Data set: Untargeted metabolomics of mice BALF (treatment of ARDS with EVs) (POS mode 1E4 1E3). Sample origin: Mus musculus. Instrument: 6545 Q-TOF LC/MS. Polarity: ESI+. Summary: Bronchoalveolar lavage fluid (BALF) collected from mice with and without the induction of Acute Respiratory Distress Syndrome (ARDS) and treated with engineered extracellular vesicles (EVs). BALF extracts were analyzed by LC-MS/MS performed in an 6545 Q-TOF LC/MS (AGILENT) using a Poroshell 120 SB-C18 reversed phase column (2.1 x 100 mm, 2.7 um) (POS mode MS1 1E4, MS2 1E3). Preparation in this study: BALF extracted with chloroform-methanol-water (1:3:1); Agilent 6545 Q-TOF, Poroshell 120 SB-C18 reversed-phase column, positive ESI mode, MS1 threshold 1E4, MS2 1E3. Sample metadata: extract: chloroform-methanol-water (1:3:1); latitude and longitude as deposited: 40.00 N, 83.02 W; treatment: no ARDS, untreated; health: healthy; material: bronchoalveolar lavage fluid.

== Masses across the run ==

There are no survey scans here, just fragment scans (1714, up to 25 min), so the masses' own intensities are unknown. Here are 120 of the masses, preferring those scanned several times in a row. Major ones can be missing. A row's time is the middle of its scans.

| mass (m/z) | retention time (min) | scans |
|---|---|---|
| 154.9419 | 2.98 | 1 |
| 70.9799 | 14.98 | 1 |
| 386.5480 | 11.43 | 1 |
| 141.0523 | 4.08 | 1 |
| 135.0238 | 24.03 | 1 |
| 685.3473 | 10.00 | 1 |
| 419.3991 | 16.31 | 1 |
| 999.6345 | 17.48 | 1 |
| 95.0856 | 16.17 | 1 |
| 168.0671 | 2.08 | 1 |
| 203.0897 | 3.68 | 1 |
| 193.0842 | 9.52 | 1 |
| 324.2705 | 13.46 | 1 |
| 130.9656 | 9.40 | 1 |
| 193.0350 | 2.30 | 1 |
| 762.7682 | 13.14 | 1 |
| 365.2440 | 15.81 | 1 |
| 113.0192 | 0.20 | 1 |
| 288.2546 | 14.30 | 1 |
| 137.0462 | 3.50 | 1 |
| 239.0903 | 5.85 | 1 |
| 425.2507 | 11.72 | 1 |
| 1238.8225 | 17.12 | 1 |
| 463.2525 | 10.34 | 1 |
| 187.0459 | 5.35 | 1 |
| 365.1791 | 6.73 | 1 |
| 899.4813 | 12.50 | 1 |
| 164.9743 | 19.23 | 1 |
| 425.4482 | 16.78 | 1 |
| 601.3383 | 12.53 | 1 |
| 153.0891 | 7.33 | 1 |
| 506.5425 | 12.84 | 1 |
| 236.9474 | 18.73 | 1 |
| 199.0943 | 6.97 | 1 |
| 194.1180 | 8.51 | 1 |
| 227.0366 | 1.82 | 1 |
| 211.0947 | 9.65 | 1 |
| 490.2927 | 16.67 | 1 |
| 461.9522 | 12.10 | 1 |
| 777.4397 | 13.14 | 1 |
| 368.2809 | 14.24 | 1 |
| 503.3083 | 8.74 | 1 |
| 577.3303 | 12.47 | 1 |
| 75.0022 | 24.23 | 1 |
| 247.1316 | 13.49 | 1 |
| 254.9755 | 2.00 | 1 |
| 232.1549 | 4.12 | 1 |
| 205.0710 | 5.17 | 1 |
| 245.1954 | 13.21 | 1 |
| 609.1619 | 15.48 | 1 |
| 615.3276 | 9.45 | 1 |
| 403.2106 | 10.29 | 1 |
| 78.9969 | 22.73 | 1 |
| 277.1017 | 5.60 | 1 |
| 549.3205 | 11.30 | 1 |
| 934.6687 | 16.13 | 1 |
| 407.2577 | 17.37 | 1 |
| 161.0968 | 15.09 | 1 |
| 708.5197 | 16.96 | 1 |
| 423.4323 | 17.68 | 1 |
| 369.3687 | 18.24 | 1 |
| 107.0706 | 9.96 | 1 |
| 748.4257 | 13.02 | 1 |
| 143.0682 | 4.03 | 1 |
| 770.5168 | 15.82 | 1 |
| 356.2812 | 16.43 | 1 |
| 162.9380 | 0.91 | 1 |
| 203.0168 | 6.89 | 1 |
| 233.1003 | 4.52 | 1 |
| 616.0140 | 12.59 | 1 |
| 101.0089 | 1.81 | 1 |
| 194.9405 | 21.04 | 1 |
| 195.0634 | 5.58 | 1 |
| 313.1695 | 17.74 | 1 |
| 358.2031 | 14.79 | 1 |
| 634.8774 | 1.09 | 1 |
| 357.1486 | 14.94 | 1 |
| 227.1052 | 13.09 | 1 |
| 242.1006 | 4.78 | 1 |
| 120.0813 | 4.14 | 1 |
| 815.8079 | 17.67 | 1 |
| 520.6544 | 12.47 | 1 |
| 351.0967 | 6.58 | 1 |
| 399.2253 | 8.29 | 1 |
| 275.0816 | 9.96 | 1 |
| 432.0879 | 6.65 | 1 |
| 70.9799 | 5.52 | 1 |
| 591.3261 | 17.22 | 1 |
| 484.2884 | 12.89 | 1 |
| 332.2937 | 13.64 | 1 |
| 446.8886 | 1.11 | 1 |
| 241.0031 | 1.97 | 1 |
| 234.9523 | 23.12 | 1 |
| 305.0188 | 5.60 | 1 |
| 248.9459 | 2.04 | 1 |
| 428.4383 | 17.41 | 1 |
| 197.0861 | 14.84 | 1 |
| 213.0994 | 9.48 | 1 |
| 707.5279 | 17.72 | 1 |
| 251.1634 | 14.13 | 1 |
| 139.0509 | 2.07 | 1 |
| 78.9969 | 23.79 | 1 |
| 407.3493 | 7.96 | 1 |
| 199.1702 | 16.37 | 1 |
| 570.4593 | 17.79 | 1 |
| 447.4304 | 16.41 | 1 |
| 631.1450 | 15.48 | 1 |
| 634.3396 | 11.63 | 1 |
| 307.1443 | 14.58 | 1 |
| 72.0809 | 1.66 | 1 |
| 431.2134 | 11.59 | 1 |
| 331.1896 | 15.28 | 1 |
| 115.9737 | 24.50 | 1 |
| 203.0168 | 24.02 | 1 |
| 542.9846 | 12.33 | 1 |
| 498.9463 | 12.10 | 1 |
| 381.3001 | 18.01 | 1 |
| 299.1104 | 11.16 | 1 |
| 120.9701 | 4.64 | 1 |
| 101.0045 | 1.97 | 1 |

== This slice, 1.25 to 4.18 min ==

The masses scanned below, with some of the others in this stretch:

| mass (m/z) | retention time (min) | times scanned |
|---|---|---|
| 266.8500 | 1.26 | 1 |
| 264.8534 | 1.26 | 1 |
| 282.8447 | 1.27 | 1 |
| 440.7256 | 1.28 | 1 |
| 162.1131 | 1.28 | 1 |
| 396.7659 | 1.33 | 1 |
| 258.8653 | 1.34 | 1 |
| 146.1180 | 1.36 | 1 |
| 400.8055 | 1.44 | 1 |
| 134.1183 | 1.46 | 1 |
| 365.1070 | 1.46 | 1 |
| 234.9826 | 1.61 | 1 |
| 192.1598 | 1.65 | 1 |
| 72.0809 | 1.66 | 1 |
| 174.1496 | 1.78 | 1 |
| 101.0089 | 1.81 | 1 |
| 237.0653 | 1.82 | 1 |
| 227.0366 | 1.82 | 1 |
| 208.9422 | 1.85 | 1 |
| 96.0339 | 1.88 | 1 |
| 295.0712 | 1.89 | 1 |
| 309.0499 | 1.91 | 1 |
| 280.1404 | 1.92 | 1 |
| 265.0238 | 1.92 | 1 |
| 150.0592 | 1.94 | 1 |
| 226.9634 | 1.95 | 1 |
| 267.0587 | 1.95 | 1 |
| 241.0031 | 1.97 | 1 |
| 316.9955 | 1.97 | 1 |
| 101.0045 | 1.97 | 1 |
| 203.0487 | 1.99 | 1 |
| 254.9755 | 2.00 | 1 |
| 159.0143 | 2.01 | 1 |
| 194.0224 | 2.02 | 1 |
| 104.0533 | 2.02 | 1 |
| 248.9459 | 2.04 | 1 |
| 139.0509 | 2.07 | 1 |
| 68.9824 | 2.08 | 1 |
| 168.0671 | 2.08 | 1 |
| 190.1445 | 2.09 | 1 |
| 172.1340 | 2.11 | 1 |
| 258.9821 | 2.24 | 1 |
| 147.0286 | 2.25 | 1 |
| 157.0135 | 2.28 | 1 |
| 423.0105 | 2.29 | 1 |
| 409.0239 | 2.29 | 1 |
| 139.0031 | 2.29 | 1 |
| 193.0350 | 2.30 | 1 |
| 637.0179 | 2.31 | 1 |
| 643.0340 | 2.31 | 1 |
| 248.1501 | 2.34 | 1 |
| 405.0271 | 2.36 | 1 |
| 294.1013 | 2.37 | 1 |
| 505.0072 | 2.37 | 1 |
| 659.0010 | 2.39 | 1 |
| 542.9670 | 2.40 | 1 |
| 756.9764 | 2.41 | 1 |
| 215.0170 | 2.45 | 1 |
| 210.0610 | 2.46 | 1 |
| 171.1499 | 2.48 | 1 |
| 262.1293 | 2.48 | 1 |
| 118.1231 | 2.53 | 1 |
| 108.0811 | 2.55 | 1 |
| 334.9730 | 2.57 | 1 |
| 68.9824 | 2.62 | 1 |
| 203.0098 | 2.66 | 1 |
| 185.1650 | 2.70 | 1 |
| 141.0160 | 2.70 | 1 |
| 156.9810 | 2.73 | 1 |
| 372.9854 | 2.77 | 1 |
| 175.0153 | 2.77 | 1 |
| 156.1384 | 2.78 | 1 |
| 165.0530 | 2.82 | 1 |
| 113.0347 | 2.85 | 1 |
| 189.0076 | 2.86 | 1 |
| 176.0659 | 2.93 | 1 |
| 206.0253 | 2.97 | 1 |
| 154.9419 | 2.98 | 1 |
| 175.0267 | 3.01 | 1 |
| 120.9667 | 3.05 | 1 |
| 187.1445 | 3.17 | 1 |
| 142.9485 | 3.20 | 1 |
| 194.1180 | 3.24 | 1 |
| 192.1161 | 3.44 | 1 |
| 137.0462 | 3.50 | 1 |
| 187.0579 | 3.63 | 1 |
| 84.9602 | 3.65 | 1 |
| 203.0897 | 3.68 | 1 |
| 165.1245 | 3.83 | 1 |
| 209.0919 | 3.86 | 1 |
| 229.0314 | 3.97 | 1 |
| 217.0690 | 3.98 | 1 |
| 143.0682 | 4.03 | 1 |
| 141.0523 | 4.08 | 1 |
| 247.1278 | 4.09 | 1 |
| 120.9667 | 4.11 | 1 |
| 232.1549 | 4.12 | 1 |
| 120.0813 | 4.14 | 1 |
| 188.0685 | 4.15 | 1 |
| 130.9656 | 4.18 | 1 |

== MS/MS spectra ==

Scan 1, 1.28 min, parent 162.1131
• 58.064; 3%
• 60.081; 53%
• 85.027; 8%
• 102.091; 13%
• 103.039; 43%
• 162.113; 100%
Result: The ion is C7H16NO3+. Estimated probability 1.00.
Peaks:
162.113 C7H16NO3+ precursor
103.039 C4H7O3+
102.091 C5H12NO+
85.027 C4H5O2+
60.081 C3H10N+
58.064 C3H8N+

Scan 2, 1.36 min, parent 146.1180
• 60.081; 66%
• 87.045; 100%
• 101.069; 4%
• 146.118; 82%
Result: The ion is C7H16NO2+. Estimated probability 1.00.
Peaks:
146.118 C7H16NO2+ precursor
87.045 C4H7O2+
60.081 C3H10N+

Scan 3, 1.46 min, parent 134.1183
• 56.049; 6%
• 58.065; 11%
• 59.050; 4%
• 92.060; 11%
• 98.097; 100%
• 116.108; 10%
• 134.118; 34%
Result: Formula C6H15NO2, ion [M+H]+. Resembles Diisopropanolamine (CC(O)CNCC(C)O) but not peak for peak; possibly an isomer.
Peaks:
134.118 C6H16NO2+ precursor
116.108 C6H14NO+
98.097 C6H12N+
59.050 C3H7O+
58.065 C3H8N+
56.049 C3H6N+

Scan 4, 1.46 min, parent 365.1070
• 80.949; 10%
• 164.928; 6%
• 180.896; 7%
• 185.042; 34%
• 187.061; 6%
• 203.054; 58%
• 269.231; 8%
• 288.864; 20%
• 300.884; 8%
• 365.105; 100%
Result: Likely formula C12H22O11 ([M+Na]+, ion C12H22NaO11+). Estimated probability 0.70.
Peaks:
365.105 C12H22NaO11+ precursor
203.054 C6H12NaO6+
187.061 C8H11O5+
185.042 C6H10NaO5+

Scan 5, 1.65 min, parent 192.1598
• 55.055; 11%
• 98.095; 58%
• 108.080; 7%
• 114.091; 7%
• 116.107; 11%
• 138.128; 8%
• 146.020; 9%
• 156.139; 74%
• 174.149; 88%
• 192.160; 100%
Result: Putatively Triisopropanolamine (C9H21NO3, [M+H]+): CC(O)CN(CC(C)O)CC(C)O Isomers are not excluded.
Peaks:
192.160 C9H22NO3+ precursor
174.149 C9H20NO2+
156.139 C9H18NO+
138.128 C9H16N+
116.107 C6H14NO+
114.091 C6H12NO+

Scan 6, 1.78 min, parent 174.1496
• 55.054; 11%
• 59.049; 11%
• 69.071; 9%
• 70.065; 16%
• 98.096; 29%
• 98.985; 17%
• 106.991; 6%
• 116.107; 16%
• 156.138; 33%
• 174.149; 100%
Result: The ion is C9H20NO2+. Estimated probability 1.00.
Peaks:
174.149 C9H20NO2+ precursor
156.138 C9H18NO+
116.107 C6H14NO+
98.096 C6H12N+
70.065 C4H8N+
69.071 C5H9+
59.049 C3H7O+
55.054 C4H7+

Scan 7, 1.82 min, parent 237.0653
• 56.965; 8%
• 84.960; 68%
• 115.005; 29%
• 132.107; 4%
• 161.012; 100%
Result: Reads as calcium adduct ion (CaC7H17O6+). Estimated probability 0.95.

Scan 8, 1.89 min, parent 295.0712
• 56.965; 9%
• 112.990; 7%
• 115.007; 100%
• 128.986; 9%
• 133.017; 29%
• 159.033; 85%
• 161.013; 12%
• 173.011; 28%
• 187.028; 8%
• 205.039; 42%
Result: Reads as calcium adduct ion (CaC9H19O8+). Estimated probability 0.60.

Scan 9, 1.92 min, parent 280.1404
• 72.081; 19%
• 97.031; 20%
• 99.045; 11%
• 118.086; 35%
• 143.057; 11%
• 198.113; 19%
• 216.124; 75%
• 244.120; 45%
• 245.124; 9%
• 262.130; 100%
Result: Likely formula C11H21NO7 ([M+H]+, ion C11H22NO7+). Estimated probability 0.96. Likely class: Carboxylic acids and derivatives.
Peaks:
262.130 C11H20NO6+
244.120 C11H18NO5+
216.124 C10H18NO4+
198.113 C10H16NO3+
118.086 C5H12NO2+
99.045 C5H7O2+
72.081 C4H10N+
Ranked candidates for C11H21NO7 [M+H]+:
N-(1-Deoxy-1-fructosyl)valine, CC(C)C(NCC1(O)OC(CO)C(O)C1O)C(=O)O (0.15)
CC(C)C(NCC(=O)C(O)C(O)C(O)CO)C(=O)O (0.08)
N-(1-deoxy-fructopyranos-1-yl)-valine betaine, CC(C)C(NCC1(O)OCC(O)C(O)C1O)C(=O)O (0.07)
none of these (0.70)

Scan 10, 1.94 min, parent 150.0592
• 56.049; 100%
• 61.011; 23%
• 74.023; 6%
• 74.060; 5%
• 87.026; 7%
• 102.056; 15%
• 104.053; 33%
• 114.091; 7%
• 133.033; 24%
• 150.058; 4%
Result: Neutral formula C5H11NO2S ([M+H]+); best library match Methionine, SMILES CSCCC(N)C(=O)O. No standard was run, so an isomer is possible. Class: Carboxylic acids and derivatives.
Peaks:
150.058 C5H12NO2S+ precursor
133.033 C5H9O2S+
104.053 C4H10NS+
102.056 C4H8NO2+
87.026 C4H7S+
74.060 C3H8NO+
61.011 C2H5S+
56.049 C3H6N+

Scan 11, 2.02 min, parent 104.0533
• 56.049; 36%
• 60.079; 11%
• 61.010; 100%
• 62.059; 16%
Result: Likely formula C4H9NS ([M+H]+, ion C4H10NS+). Estimated probability 0.93.
Peaks:
61.010 C2H5S+
56.049 C3H6N+
Ranked candidates for C4H9NS [M+H]+:
CSCCC=N (in silico) (0.17)
1-(methylsulfanylmethyl)aziridine, CSCN1CC1 (0.10)
N-(methylsulfanylmethyl)ethenamine, C=CNCSC (0.05)
none of these (0.68)

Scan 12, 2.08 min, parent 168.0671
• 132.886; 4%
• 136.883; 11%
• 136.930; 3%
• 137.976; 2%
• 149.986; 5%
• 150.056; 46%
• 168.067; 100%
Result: Best ion formula, uncertain: C8H10NO3+. Estimated probability 0.65.
Peaks:
168.067 C8H10NO3+ precursor
150.056 C8H8NO2+
Ranked candidates for C8H9NO3 [M+H]+:
5-oxo-3,6,7,8-tetrahydropyrrolizine-2-carboxylic acid, O=C(O)C1=CC2CCC(=O)N2C1 (0.09)
Pyridoxal, Cc1ncc(CO)c(C=O)c1O (0.03)
none of these (0.88)

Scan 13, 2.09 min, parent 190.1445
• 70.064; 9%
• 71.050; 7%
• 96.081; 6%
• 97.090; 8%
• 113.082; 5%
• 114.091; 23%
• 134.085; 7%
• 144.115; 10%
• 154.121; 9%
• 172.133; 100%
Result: Likely formula C9H19NO3 ([M+H]+, ion C9H20NO3+). Estimated probability 0.94.
Peaks:
172.133 C9H18NO2+
114.091 C6H12NO+
96.081 C6H10N+
71.050 C4H7O+

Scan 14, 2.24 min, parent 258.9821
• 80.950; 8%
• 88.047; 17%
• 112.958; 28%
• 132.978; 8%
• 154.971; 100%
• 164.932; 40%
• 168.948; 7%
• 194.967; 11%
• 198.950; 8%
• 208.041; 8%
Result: Likely inorganic or metal-containing ion. Estimated probability 0.80.

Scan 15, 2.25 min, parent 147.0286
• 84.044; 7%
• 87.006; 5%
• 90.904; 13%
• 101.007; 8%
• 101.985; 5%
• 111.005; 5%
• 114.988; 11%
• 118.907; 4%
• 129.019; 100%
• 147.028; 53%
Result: Tentatively Acetonedicarboxylic acid, O=C(O)CC(=O)CC(=O)O (C5H6O5, [M+H]+). This scan alone may not settle the call. Estimated probability 0.55.
Peaks:
147.028 C5H7O5+ precursor
129.019 C5H5O4+
Ranked candidates for C5H6O5 [M+H]+:
Acetonedicarboxylic acid, O=C(O)CC(=O)CC(=O)O (0.55)
none of these (0.45)

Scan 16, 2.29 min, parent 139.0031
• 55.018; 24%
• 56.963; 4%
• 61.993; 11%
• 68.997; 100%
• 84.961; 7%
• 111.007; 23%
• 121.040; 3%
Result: The ion is C6H3O4+. Possibly formed in the source. Estimated probability 1.00.
Peaks:
111.007 C5H3O3+
68.997 C3HO2+
55.018 C3H3O+

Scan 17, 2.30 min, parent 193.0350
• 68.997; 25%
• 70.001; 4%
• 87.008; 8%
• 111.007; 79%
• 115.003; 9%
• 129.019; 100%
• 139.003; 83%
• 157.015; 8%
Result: Neutral formula C6H8O7 ([M+H]+); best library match Citric acid, SMILES C(C(=O)O)C(O)(CC(=O)O)C(=O)O. Belongs to Carboxylic acids and derivatives.
Peaks:
129.019 C5H5O4+
115.003 C4H3O4+
111.007 C5H3O3+
87.008 C3H3O3+
68.997 C3HO2+

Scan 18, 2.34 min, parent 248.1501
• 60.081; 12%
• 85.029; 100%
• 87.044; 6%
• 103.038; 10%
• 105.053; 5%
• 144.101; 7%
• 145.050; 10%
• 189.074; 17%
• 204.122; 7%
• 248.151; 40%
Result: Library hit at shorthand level: CAR 4:0;O | C11H21NO5 | [M+H]+. Belongs to acylcarnitine.
Peaks:
248.151 C11H22NO5+ precursor
144.101 C7H14NO2+
85.029 C4H5O2+
60.081 C3H10N+

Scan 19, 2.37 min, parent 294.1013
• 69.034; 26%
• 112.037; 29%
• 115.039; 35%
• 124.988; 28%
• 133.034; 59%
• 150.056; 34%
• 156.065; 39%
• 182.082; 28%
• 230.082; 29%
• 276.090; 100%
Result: Best ion formula, uncertain: C12H13FN5O3+. Estimated probability 0.52.
Peaks:
276.090 C12H11FN5O2+
230.082 C8H11FN4O3+•
182.082 C9H12NO3+
156.065 C7H10NO3+
150.056 C5H9FNO3+
115.039 C5H7O3+
69.034 C4H5O+

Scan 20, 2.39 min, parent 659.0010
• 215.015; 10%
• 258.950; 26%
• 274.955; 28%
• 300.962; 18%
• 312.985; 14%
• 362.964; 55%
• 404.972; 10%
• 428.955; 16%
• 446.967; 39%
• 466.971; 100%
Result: Likely inorganic or metal-containing ion. Estimated probability 0.80.

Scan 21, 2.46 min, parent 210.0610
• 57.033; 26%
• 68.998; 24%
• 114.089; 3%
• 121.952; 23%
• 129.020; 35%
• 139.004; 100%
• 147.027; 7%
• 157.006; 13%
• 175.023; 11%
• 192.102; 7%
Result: Tentatively Citric acid, O=C(O)CC(O)(CC(=O)O)C(=O)O or a related isomer (C6H8O7, [M+NH4]+). Estimated probability 0.55.
Peaks:
68.998 C3HO2+
57.033 C3H5O+
Ranked candidates for C6H8O7 [M+NH4]+:
Citric acid, O=C(O)CC(O)(CC(=O)O)C(=O)O (0.33)
none of these (0.67)

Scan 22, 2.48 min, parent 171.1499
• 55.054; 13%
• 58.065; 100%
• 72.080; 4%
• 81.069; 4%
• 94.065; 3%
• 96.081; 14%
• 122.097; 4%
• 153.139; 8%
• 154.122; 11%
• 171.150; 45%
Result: Likely formula C9H18N2O ([M+H]+, ion C9H19N2O+). Estimated probability 0.96.
Peaks:
171.150 C9H19N2O+ precursor
154.122 C9H16NO+
153.139 C9H17N2+
96.081 C6H10N+
58.065 C3H8N+
55.054 C4H7+
Ranked candidates for C9H18N2O [M+H]+:
CC1(C)CC(=NO)CC(C)(C)N1 (0.38)
none of these (0.62)

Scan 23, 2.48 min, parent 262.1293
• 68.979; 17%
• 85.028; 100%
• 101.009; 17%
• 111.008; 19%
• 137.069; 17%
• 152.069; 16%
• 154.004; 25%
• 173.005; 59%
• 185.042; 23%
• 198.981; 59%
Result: Level 3: CAR 4:1;O2 | C11H19NO6 | [M+H]+.
Peaks:
111.008 C5H3O3+
85.028 C4H5O2+

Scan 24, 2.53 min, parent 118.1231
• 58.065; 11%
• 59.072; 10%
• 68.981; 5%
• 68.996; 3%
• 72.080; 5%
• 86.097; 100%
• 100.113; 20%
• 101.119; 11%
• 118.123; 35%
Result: The ion is C6H16NO+. Estimated probability 1.00.
Peaks:
118.123 C6H16NO+ precursor
100.113 C6H14N+
86.097 C5H12N+
72.080 C4H10N+
58.065 C3H8N+
Ranked candidates for C6H15NO [M+H]+:
N,N-diethylethanamine oxide, CC[N+]([O-])(CC)CC (0.11)
none of these (0.89)

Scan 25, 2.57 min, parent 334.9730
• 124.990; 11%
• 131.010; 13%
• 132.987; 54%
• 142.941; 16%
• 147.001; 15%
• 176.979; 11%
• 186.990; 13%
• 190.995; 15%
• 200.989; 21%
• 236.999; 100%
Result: Tentative formulas, best first: C14H8ClN2O2S2+ 0.14. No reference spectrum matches.

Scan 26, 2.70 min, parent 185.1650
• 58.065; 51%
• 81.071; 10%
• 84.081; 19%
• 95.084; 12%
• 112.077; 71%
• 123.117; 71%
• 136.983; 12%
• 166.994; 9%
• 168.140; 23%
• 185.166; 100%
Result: The ion is C10H21N2O+. Estimated probability 1.00.
Peaks:
185.166 C10H21N2O+ precursor
123.117 C9H15+
112.077 C6H10NO+
84.081 C5H10N+
81.071 C6H9+
58.065 C3H8N+

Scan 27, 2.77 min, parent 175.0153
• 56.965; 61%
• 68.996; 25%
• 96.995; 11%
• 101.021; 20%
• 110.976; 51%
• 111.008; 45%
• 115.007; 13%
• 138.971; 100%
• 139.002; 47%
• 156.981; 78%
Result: Formula: undetermined. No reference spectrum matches.

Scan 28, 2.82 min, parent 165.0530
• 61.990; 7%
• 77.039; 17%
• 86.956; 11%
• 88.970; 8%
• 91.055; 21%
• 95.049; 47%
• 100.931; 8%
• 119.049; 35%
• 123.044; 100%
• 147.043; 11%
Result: Formula: undetermined. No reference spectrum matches.

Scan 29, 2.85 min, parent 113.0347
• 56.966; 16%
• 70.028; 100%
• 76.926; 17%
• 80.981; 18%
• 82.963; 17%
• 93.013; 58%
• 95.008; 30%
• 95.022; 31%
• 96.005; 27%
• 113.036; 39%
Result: Likely formula C4H4N2O2 ([M+H]+, ion C4H5N2O2+).

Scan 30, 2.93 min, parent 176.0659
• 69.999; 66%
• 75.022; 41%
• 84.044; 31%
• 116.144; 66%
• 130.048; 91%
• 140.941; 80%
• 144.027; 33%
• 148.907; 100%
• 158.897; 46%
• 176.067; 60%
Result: Formula: undetermined. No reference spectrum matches.

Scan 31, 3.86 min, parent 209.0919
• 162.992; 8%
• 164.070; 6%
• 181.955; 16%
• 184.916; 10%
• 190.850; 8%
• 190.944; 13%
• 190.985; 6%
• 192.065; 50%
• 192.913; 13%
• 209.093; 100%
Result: The ion is C10H13N2O3+. This scan alone may not settle the call.

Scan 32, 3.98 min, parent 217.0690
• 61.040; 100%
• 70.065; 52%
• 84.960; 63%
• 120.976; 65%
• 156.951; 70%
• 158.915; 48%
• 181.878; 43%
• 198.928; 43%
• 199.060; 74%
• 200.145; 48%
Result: Formula: undetermined. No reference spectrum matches.

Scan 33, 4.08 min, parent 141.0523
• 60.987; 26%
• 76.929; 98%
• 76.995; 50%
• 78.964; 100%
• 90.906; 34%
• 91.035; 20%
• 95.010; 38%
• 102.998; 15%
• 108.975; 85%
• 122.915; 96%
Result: Mass differences fit C2H6O to 95.010. Formula: undetermined. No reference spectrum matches.

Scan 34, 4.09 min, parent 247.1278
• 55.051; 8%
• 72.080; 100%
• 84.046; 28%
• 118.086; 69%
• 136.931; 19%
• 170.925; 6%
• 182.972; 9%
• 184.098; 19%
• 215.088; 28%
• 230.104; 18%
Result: Formula: undetermined. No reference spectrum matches.

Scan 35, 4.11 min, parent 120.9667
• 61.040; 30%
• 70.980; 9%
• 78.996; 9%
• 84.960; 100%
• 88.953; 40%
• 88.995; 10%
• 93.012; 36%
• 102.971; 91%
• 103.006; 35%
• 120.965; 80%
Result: Likely inorganic or metal-containing ion. Estimated probability 0.80.

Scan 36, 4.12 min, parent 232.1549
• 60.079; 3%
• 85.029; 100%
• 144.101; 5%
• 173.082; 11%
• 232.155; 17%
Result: Level 3: CAR 4:0 | C11H21NO4 | [M+H]+.
Peaks:
232.155 C11H22NO4+ precursor
173.082 C8H13O4+
85.029 C4H5O2+

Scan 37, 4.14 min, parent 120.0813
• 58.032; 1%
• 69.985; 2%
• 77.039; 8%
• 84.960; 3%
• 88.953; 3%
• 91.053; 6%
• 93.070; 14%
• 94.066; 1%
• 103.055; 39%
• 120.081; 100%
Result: The ion is C8H10N+. Estimated probability 1.00.
Peaks:
120.081 C8H10N+ precursor
103.055 C8H7+
93.070 C7H9+
77.039 C6H5+

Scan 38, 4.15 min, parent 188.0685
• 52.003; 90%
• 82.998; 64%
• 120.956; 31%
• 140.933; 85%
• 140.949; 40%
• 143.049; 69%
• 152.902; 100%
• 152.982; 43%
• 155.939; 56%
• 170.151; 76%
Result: Best ion formula, uncertain: C9H11NNaO2+. Another ion of the same compound would help confirm this. Some main peaks are unassigned, so the spectrum may be mixed.

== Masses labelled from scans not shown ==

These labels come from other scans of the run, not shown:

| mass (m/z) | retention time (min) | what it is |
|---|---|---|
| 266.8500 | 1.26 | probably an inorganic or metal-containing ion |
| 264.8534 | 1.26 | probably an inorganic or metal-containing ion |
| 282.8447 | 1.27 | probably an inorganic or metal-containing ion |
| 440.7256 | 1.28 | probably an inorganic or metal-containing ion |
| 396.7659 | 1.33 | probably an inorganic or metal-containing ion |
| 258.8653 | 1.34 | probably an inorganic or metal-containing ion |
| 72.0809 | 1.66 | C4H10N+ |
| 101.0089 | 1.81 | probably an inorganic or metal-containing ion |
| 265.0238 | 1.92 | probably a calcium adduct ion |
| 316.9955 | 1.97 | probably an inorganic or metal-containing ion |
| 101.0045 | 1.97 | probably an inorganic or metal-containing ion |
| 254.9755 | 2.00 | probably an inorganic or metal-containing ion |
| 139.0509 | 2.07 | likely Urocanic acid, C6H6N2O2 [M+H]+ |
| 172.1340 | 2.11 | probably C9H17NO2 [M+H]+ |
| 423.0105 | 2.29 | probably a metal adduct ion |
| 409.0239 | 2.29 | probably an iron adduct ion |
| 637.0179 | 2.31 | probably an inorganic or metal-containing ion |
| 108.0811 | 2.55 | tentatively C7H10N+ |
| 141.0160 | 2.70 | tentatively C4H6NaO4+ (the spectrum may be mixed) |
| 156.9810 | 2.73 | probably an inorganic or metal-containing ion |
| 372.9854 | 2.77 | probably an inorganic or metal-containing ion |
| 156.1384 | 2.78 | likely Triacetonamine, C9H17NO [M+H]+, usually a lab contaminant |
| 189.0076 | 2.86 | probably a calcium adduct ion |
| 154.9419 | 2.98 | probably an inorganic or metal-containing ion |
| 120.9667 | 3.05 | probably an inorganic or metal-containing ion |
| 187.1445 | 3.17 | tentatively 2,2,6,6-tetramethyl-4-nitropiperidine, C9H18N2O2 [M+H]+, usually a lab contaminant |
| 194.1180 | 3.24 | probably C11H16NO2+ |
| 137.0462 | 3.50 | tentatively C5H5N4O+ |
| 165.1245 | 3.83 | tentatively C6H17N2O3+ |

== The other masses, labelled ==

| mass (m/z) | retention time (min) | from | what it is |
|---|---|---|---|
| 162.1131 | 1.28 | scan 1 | C7H16NO3+ |
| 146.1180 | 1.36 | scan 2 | C7H16NO2+ |
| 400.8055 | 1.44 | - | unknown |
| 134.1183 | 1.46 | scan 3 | tentatively Diisopropanolamine or an isomer, C6H15NO2 [M+H]+, usually a lab contaminant |
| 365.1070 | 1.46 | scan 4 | probably C12H22O11 [M+Na]+ |
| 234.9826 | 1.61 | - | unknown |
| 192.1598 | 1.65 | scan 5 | putatively Triisopropanolamine, C9H21NO3 [M+H]+, usually a lab contaminant |
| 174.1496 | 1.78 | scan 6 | C9H20NO2+ |
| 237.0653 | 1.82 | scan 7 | probably a calcium adduct ion |
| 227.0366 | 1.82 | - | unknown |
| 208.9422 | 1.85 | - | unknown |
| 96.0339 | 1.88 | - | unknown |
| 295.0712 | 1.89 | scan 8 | probably a calcium adduct ion |
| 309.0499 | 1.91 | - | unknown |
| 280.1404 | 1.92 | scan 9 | probably C11H21NO7 [M+H]+ |
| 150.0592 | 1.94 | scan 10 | putatively Methionine, C5H11NO2S [M+H]+ |
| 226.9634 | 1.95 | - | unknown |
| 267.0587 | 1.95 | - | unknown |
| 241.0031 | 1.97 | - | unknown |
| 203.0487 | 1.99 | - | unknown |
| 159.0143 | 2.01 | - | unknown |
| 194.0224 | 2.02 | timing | probably [M+2Na-H]+ of the molecule that gives 150.0592 (putatively Methionine) |
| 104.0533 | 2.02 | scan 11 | probably C4H9NS [M+H]+ |
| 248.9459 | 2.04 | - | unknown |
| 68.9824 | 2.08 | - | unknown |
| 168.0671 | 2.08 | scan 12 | tentatively C8H10NO3+ |
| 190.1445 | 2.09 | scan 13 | probably C9H19NO3 [M+H]+ |
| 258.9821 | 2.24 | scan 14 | probably an inorganic or metal-containing ion |
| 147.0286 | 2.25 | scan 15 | tentatively Acetonedicarboxylic acid, C5H6O5 [M+H]+ |
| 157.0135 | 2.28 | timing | probably [M+H-2H2O]+ of the molecule that gives 193.0350 (putatively Citric acid) |
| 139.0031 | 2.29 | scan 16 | C6H3O4+ |
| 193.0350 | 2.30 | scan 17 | putatively Citric acid, C6H8O7 [M+H]+ |
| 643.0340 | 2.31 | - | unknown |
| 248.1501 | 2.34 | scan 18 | putatively CAR 4:0;O, C11H21NO5 [M+H]+ |
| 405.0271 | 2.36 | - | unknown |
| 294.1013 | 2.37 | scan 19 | tentatively C12H13FN5O3+ |
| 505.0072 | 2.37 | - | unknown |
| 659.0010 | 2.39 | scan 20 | probably an inorganic or metal-containing ion |
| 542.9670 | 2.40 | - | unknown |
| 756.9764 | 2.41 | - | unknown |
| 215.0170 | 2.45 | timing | probably [M+Na]+ of the molecule that gives 210.0610 (tentatively Citric acid or an isomer) |
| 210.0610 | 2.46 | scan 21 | tentatively Citric acid or an isomer, C6H8O7 [M+NH4]+ |
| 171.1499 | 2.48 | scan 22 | probably C9H18N2O [M+H]+ |
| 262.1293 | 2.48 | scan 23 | CAR 4:1;O2, C11H19NO6 [M+H]+ |
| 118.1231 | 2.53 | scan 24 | C6H16NO+ |
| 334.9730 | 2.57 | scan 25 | unknown |
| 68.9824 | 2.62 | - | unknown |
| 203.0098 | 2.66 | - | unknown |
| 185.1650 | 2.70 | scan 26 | C10H21N2O+ |
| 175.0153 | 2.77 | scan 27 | unknown |
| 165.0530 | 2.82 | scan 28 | unknown |
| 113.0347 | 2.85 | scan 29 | probably C4H4N2O2 [M+H]+ |
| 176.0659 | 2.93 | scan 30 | unknown |
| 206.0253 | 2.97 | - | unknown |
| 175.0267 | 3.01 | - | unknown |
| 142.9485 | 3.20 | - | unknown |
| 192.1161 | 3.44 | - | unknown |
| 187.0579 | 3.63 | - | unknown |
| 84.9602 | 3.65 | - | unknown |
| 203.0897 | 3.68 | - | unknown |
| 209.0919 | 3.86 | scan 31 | probably C10H13N2O3+ |
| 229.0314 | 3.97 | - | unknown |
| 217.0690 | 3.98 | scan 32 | unknown |
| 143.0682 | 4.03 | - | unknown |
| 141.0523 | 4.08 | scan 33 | unknown |
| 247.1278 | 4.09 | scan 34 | unknown |
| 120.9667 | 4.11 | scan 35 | probably an inorganic or metal-containing ion |
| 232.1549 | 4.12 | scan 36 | CAR 4:0, C11H21NO4 [M+H]+ |
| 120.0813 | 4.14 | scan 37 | C8H10N+ |
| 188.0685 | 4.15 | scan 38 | tentatively C9H11NNaO2+ (the spectrum may be mixed) |
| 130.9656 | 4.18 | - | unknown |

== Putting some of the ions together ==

- At 1.94 min, 2 masses probably come from one molecule, putatively Methionine (C5H11NO2S): 150.0592 [M+H]+ and 194.0224 [M+2Na-H]+.
- At 2.30 min, 2 masses probably come from one molecule, putatively Citric acid (C6H8O7): 193.0350 [M+H]+ and 157.0135 [M+H-2H2O]+.
- At 2.46 min, 2 masses probably come from one molecule, tentatively Citric acid or an isomer (C6H8O7): 210.0610 [M+NH4]+ and 215.0170 [M+Na]+.